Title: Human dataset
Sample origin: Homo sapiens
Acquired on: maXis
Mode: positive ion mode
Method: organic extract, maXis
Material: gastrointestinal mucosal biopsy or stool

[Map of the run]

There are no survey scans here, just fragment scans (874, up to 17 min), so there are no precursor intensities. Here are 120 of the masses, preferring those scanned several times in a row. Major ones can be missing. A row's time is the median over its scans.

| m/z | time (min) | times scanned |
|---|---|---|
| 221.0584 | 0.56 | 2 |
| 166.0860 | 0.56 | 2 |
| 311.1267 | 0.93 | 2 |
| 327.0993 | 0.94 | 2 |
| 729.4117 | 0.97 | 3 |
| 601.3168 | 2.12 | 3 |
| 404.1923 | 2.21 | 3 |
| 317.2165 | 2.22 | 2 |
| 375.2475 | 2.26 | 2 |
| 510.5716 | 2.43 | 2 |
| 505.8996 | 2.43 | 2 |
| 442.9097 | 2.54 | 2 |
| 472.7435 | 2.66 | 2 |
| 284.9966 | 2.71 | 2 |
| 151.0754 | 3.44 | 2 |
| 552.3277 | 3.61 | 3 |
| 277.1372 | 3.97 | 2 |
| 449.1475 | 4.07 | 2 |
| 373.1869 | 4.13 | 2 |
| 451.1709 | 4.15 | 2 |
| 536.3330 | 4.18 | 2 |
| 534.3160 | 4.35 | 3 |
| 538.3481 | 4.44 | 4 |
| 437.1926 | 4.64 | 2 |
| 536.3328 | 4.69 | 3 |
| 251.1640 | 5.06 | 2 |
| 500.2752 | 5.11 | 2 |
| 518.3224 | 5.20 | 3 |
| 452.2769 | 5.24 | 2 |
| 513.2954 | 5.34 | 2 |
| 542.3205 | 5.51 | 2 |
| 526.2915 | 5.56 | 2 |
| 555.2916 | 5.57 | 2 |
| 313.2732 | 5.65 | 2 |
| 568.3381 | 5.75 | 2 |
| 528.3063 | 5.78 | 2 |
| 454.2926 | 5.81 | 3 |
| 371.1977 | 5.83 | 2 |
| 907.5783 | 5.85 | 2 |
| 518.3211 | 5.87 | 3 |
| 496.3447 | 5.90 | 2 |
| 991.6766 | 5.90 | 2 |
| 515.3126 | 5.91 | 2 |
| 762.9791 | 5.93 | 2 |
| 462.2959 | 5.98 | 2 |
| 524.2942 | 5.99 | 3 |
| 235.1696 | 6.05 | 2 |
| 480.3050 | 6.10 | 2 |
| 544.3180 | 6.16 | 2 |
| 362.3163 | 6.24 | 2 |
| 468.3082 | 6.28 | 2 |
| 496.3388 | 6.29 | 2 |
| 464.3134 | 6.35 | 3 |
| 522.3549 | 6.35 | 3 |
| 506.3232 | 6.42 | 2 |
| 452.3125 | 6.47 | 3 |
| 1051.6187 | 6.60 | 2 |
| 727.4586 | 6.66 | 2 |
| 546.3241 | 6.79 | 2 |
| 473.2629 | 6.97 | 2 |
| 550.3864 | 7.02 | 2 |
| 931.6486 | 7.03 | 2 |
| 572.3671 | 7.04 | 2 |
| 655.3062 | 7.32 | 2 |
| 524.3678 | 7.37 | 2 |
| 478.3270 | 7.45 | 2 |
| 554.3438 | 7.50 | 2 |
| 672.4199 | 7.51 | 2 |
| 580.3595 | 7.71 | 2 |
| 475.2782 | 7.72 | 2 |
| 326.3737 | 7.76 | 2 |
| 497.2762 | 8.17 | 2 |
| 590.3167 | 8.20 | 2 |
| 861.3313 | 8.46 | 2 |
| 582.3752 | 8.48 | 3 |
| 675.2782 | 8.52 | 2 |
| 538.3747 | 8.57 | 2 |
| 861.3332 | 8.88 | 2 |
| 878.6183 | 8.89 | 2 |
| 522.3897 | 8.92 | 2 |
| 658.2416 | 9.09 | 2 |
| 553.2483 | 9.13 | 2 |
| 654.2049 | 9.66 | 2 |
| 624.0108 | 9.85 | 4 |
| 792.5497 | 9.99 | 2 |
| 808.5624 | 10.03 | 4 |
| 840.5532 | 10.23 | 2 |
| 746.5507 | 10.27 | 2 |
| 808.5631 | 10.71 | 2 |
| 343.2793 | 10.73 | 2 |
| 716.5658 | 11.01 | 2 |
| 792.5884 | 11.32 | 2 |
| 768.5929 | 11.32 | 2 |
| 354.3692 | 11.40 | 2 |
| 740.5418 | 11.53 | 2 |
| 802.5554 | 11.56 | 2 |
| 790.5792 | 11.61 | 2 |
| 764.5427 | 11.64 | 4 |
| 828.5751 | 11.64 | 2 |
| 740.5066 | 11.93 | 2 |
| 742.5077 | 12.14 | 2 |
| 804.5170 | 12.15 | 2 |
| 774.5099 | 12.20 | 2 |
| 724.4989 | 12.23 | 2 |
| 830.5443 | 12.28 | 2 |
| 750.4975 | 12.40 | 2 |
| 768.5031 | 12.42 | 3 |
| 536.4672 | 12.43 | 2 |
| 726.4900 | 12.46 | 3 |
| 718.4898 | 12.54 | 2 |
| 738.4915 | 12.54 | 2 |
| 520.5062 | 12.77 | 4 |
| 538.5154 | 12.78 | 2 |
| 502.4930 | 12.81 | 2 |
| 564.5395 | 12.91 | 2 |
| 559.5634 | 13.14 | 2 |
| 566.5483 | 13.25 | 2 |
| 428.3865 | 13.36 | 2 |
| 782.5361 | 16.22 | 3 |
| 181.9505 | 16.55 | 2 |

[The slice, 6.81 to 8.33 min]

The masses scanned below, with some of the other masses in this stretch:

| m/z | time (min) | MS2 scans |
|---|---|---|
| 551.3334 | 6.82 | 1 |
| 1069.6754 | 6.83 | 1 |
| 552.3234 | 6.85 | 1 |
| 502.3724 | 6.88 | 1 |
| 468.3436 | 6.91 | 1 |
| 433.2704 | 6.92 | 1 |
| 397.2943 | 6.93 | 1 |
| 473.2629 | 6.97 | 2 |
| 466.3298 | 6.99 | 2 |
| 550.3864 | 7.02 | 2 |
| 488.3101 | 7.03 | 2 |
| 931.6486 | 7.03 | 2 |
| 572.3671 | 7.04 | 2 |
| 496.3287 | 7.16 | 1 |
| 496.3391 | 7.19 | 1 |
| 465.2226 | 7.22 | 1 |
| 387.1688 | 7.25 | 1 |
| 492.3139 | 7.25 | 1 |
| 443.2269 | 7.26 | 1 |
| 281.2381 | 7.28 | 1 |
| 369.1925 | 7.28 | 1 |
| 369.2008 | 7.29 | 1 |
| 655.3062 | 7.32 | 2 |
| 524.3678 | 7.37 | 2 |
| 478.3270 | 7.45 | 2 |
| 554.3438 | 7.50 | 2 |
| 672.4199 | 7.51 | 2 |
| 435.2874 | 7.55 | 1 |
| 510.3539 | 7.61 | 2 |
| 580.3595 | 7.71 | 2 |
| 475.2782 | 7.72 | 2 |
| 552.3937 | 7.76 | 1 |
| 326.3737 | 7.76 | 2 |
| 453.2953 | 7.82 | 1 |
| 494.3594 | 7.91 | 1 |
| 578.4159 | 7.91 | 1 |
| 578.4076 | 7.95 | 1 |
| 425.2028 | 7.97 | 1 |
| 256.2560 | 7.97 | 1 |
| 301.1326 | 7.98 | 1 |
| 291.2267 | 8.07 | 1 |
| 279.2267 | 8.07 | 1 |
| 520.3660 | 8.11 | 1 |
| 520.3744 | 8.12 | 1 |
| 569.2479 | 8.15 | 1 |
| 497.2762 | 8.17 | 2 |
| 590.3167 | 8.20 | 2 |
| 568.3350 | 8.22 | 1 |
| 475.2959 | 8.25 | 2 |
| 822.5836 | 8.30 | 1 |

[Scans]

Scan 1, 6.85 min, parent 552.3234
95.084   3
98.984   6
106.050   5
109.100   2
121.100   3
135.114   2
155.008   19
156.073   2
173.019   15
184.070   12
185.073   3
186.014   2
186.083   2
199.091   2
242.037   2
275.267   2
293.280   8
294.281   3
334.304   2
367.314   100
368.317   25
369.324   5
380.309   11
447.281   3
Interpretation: A weak lead: LPS 20:1, C26H50NO9P, [M+H]+. This scan alone may not settle the call. (p = 0.57).
Peak formulas, by exact mass: 98.984: H4O4P+; 106.050: C3H8NO3+; 155.008: C3H8O5P+; 173.019: C3H10O6P+; 293.280: C20H37O+

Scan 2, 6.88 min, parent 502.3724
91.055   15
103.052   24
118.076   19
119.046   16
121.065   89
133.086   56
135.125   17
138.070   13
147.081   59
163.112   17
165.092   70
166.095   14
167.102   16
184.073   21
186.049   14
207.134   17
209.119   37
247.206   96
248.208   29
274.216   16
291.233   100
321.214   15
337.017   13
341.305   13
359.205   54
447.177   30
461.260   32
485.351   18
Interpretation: Ion formula probably C27H52NO7+. (p = 0.63).
Peak formulas, by exact mass: 91.055: C7H7+; 103.052: C8H7+; 121.065: C8H9O+; 147.081: C10H11O+; 163.112: C11H15O+; 165.092: C10H13O2+; 247.206: C17H27O+; 274.216: C18H28NO+; 341.305: C21H41O3+; 359.205: C18H31O7+; 485.351: C27H49O7+ loss of NH3

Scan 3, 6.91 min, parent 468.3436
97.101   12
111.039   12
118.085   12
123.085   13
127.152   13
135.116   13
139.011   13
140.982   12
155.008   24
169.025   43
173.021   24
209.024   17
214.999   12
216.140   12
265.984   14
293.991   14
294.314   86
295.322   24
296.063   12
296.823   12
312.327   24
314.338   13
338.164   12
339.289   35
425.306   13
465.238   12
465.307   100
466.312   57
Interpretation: Ion formula probably C23H51NO6P+. This scan alone may not settle the call.

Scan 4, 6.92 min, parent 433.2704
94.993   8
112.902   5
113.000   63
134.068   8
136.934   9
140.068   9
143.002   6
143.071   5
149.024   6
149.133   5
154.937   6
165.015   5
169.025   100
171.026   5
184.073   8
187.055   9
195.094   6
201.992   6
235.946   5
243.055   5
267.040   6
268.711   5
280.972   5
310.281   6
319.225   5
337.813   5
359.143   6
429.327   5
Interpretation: Ion formula probably C22H42O6P+. This scan alone may not settle the call. (p = 0.77).
Peak formulas, by exact mass: 113.000: CH6O4P+; 143.071: C7H11O3+; 149.024: C8H5O3+; 149.133: C11H17+; 169.025: C4H10O5P+; 319.225: C20H31O3+
Structure candidates for C22H41O6P [M+H]+, most likely first: CCCCCCCCC=CCCCCCCCC(=O)OCC1COP(=O)(OC)O1, p=0.25; other, p=0.75

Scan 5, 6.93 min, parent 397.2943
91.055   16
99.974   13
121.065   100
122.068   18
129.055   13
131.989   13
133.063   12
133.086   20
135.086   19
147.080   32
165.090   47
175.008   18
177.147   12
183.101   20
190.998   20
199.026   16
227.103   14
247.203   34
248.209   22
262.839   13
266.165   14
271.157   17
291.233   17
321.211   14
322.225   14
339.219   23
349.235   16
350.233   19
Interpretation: Ion formula probably C23H41O5+.

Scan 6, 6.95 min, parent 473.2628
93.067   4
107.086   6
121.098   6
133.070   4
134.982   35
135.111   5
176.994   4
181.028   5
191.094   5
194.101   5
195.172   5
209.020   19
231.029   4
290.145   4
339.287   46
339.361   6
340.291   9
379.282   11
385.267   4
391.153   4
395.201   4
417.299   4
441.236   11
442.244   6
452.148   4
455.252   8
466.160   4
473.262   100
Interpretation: [M+Na]+ of C22H43O7P; a weak lead is CCCCCCCCC=CCCCCCCCC(=O)OCC(O)COP(=O)(O)OC or something close to it. (p = 0.50). Likely class: Glycerophospholipids.
Peak formulas, by exact mass: 107.086: C8H11+; 134.982: CH5NaO4P+; 379.282: C21H40NaO4+ loss of CH3O3P; 385.267: C18H42O6P+ loss of C4HNaO; 441.236: C21H39NaO6P+ loss of CH4O; 455.252: C22H41NaO6P+ loss of H2O; 473.262: C22H43NaO7P+ (precursor)
Structure candidates for C22H43O7P [M+Na]+, most likely first: CCCCCCCCC=CCCCCCCCC(=O)OCC(O)COP(=O)(O)OC, p=0.40; CCCCCCCCC=CCCCCCCCC(=O)OC(CO)COP(=O)(O)OC, p=0.04; other, p=0.56

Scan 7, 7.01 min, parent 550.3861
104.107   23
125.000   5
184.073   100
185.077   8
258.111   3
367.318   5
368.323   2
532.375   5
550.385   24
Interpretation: [M+H]+ of LPC 20:1, C28H56NO7P (rule-based lipid annotation).
Peak formulas, by exact mass: 104.107: C5H14NO+; 125.000: C2H6O4P+; 367.318: C23H43O3+; 532.375: C28H55NO6P+ loss of H2O; 550.385: C28H57NO7P+ (precursor)

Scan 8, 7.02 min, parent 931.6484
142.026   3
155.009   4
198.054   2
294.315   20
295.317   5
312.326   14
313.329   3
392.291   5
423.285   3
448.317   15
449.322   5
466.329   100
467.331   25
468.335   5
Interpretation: Ion formula probably C46H97N2O12P2+. (p = 0.80).
Peak formulas, by exact mass: 294.315: C20H40N+; 312.326: C20H42NO+

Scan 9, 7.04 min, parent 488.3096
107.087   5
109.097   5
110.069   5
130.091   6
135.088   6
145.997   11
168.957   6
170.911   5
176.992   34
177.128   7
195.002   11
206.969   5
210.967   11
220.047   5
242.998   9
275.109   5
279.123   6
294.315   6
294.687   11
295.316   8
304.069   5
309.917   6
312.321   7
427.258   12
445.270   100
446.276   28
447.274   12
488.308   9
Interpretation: Likely the lipid LPE O-18:1 (C23H48NO6P, [M+Na]+). (p = 0.76).
Peak formulas, by exact mass: 107.087: C8H11+; 145.997: C2H6NNaO3P+; 176.992: C3H7NaO5P+; 177.128: C12H17O+; 195.002: C3H9NaO6P+; 294.315: C20H40N+; 427.258: C21H41NaO5P+ loss of C2H7NO; 445.270: C21H43NaO6P+ loss of C2H5N; 488.308: C23H48NNaO6P+ (precursor)

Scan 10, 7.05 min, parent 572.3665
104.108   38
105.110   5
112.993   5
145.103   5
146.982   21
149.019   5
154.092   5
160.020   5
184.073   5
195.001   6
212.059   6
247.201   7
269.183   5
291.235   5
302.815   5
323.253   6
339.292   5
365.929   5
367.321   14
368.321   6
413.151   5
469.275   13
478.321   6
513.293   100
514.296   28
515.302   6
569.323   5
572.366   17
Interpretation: Elutes with scan 7, and the two masses fit one molecule, C28H56NO7P, as [M+H]+ there and [M+Na]+ here. Likely the lipid LPC 20:1 (C28H56NO7P, [M+Na]+). (p = 0.84).
Peak formulas, by exact mass: 104.108: C5H14NO+; 146.982: C2H5NaO4P+; 247.201: C15H28NaO+; 323.253: C18H36NaO3+; 339.292: C21H39O3+; 478.321: C22H50NNaO6P+ loss of C6H6O; 513.293: C25H47NaO7P+ loss of C3H9N; 572.366: C28H56NNaO7P+ (precursor)

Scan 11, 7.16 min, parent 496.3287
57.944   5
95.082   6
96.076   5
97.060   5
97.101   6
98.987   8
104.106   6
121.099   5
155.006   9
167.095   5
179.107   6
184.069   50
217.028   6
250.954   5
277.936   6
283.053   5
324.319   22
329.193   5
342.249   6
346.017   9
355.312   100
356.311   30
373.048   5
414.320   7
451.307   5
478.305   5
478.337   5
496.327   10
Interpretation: Losses from the precursor: C2H8NO4P to 355.312. By mass alone: 104.106 C5H14NO+, 97.101 C7H13+.

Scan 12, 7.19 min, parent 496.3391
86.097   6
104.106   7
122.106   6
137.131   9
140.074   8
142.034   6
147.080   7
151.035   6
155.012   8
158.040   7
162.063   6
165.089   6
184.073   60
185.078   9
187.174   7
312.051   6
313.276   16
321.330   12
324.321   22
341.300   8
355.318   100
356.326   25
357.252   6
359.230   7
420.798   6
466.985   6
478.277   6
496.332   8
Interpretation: Ion formula probably C24H51NO7P+. (p = 0.75). Likely class: Glycerophospholipids.
Peak formulas, by exact mass: 86.097: C5H12N+; 104.106: C5H14NO+; 137.131: C10H17+; 147.080: C10H11O+; 165.089: C10H13O2+; 184.073: C5H15NO4P+; 341.300: C21H41O3+; 355.318: C22H43O3+; 496.332: C24H51NO7P+ (precursor)

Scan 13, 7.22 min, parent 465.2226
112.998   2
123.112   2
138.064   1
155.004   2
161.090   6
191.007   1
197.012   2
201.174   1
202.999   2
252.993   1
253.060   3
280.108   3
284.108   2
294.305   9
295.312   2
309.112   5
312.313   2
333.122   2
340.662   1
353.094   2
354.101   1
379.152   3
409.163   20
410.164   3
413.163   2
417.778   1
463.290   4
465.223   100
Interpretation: Losses from the precursor: C4H8 to 409.163. By mass alone: 161.090 C6H13N2O3+.

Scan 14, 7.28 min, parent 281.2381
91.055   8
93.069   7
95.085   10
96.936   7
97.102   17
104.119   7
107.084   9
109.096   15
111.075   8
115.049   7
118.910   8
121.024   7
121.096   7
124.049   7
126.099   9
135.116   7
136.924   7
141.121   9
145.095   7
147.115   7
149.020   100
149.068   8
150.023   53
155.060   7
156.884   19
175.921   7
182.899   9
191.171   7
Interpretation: By mass alone: 104.119 C4H14N3+.

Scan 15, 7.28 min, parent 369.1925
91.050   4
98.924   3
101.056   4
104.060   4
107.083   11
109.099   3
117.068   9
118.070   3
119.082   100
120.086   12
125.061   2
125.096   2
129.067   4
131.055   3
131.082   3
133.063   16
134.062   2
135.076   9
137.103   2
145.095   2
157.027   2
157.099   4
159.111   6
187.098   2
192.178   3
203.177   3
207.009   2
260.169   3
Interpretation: Ion formula probably C22H26FN2O2+. This scan alone may not settle the call. (p = 0.72).
Peak formulas, by exact mass: 91.050: C2H7N2O2+; 107.083: C3H11N2O2+; 117.068: C9H9+; 119.082: C4H11N2O2+; 133.063: C9H9O+; 157.099: C12H13+; 159.111: C7H15N2O2+

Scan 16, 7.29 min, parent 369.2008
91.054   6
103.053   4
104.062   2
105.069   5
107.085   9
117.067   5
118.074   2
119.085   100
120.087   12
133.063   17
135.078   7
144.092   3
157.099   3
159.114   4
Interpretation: Ion formula probably C23H29O4+. This scan alone may not settle the call. (p = 0.87).
Peak formulas, by exact mass: 91.054: C7H7+; 103.053: C8H7+; 105.069: C8H9+; 107.085: C8H11+; 119.085: C9H11+; 133.063: C9H9O+; 135.078: C9H11O+

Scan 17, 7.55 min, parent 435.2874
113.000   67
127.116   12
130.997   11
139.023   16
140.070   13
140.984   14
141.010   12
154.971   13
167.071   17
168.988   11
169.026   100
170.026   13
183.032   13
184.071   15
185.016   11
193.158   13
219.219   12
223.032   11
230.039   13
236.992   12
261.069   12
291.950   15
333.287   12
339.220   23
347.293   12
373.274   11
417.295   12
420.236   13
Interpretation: Ion formula probably C22H44O6P+. This scan alone may not settle the call.

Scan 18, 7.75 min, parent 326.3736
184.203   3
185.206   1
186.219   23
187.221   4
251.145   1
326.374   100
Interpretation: Ion formula probably C22H48N+. This scan alone may not settle the call.

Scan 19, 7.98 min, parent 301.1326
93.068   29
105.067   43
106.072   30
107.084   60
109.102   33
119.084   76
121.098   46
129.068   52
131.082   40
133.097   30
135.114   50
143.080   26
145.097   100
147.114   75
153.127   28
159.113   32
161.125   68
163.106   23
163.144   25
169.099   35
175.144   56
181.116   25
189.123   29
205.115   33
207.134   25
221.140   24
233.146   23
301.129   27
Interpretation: By mass alone: 109.102 C8H13+.

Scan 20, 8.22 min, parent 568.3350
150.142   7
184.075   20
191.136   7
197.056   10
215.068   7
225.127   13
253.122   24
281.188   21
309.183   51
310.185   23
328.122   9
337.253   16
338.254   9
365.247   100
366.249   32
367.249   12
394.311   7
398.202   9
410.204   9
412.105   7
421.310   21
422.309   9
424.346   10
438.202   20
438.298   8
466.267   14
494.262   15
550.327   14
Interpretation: Losses from the precursor: H2O to 550.327. Formula candidates: C30H51NO7P+ 0.56; C32H46N3O6+ 0.19. Top candidate: [M+H]+ of C30H50NO7P. Assuming C30H51NO7P+: fragments: 550.327 C30H49NO6P+, 494.262 C26H41NO6P+, 466.267 C25H41NO5P+, 438.202 C22H33NO6P+, 410.204 C21H33NO5P+, 337.253 C24H33O+, 253.122 C17H17O2+, 225.127 C16H17O+, 197.056 C6H14O5P+, 184.075 C12H10NO+.

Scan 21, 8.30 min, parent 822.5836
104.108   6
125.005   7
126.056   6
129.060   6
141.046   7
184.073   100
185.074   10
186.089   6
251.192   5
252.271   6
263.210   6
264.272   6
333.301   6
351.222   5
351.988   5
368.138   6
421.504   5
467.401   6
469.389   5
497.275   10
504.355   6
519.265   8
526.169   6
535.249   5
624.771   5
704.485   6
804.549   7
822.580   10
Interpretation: By mass alone: 104.108 C5H14NO+.

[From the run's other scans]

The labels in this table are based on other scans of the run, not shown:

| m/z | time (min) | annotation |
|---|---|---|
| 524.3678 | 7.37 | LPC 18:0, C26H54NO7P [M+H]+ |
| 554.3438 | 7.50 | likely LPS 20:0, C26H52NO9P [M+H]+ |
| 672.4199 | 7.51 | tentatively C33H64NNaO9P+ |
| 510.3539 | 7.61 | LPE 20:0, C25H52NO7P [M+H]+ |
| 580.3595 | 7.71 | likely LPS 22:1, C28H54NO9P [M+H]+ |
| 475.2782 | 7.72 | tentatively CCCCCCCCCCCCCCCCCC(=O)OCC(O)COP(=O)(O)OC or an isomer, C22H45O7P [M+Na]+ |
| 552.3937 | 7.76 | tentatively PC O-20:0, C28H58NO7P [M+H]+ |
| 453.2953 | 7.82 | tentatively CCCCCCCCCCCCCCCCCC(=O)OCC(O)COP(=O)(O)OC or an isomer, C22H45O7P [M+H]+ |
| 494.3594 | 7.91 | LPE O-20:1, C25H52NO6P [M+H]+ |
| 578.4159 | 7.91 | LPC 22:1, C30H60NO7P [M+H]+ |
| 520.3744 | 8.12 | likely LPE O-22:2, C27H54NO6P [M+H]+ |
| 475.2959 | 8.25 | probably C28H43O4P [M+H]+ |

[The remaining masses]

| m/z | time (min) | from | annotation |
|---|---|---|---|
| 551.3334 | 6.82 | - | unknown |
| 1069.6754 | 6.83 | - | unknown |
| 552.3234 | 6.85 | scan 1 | tentatively LPS 20:1, C26H50NO9P [M+H]+ |
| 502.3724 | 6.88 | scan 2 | tentatively C27H52NO7+ |
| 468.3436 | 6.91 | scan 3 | tentatively C23H51NO6P+ |
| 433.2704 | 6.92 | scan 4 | tentatively C22H42O6P+ |
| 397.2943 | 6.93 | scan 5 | tentatively C23H41O5+ |
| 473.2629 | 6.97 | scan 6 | tentatively CCCCCCCCC=CCCCCCCCC(=O)OCC(O)COP(=O)(O)OC or an isomer, C22H43O7P [M+Na]+ |
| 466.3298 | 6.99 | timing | probably [M+H]+ of the molecule that gives 488.3101 (likely LPE O-18:1) |
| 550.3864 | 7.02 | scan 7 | LPC 20:1, C28H56NO7P [M+H]+ |
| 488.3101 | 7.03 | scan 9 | likely LPE O-18:1, C23H48NO6P [M+Na]+ |
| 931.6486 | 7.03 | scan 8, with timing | probably [2M+H]+ of the molecule that gives 488.3101 (likely LPE O-18:1) |
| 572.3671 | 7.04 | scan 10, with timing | probably [M+Na]+ of the molecule that gives 550.3864 (LPC 20:1) |
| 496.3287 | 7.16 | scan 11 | unknown |
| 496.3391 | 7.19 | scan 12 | tentatively C24H51NO7P+ |
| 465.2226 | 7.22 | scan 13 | unknown |
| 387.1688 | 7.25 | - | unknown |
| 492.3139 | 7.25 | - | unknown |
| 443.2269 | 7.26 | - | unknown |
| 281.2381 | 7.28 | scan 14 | unknown |
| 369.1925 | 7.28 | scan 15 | tentatively C22H26FN2O2+ |
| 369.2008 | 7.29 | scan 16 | tentatively C23H29O4+ |
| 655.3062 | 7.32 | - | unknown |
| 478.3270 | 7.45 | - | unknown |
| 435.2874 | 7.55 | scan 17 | tentatively C22H44O6P+ |
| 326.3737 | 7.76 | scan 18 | tentatively C22H48N+ |
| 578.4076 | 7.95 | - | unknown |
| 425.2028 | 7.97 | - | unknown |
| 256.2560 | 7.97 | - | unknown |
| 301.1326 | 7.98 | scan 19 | unknown |
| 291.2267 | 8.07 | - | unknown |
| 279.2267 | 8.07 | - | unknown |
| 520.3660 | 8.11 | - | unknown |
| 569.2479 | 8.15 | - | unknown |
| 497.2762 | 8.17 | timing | probably [M+Na]+ of the molecule that gives 475.2959 (C28H43O4P) |
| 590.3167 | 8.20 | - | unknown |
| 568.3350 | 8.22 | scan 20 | unknown |
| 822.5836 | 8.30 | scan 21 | unknown |

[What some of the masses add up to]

- At 7.02 min, 2 masses probably come from one molecule, LPC 20:1 (C28H56NO7P): 550.3864 [M+H]+ and 572.3671 [M+Na]+.
- At 7.03 min, 3 masses probably come from one molecule, likely LPE O-18:1 (C23H48NO6P): 488.3101 [M+Na]+, 466.3298 [M+H]+ and 931.6486 [2M+H]+.
- At 8.25 min, 2 masses probably come from one molecule, C28H43O4P: 475.2959 [M+H]+ and 497.2762 [M+Na]+.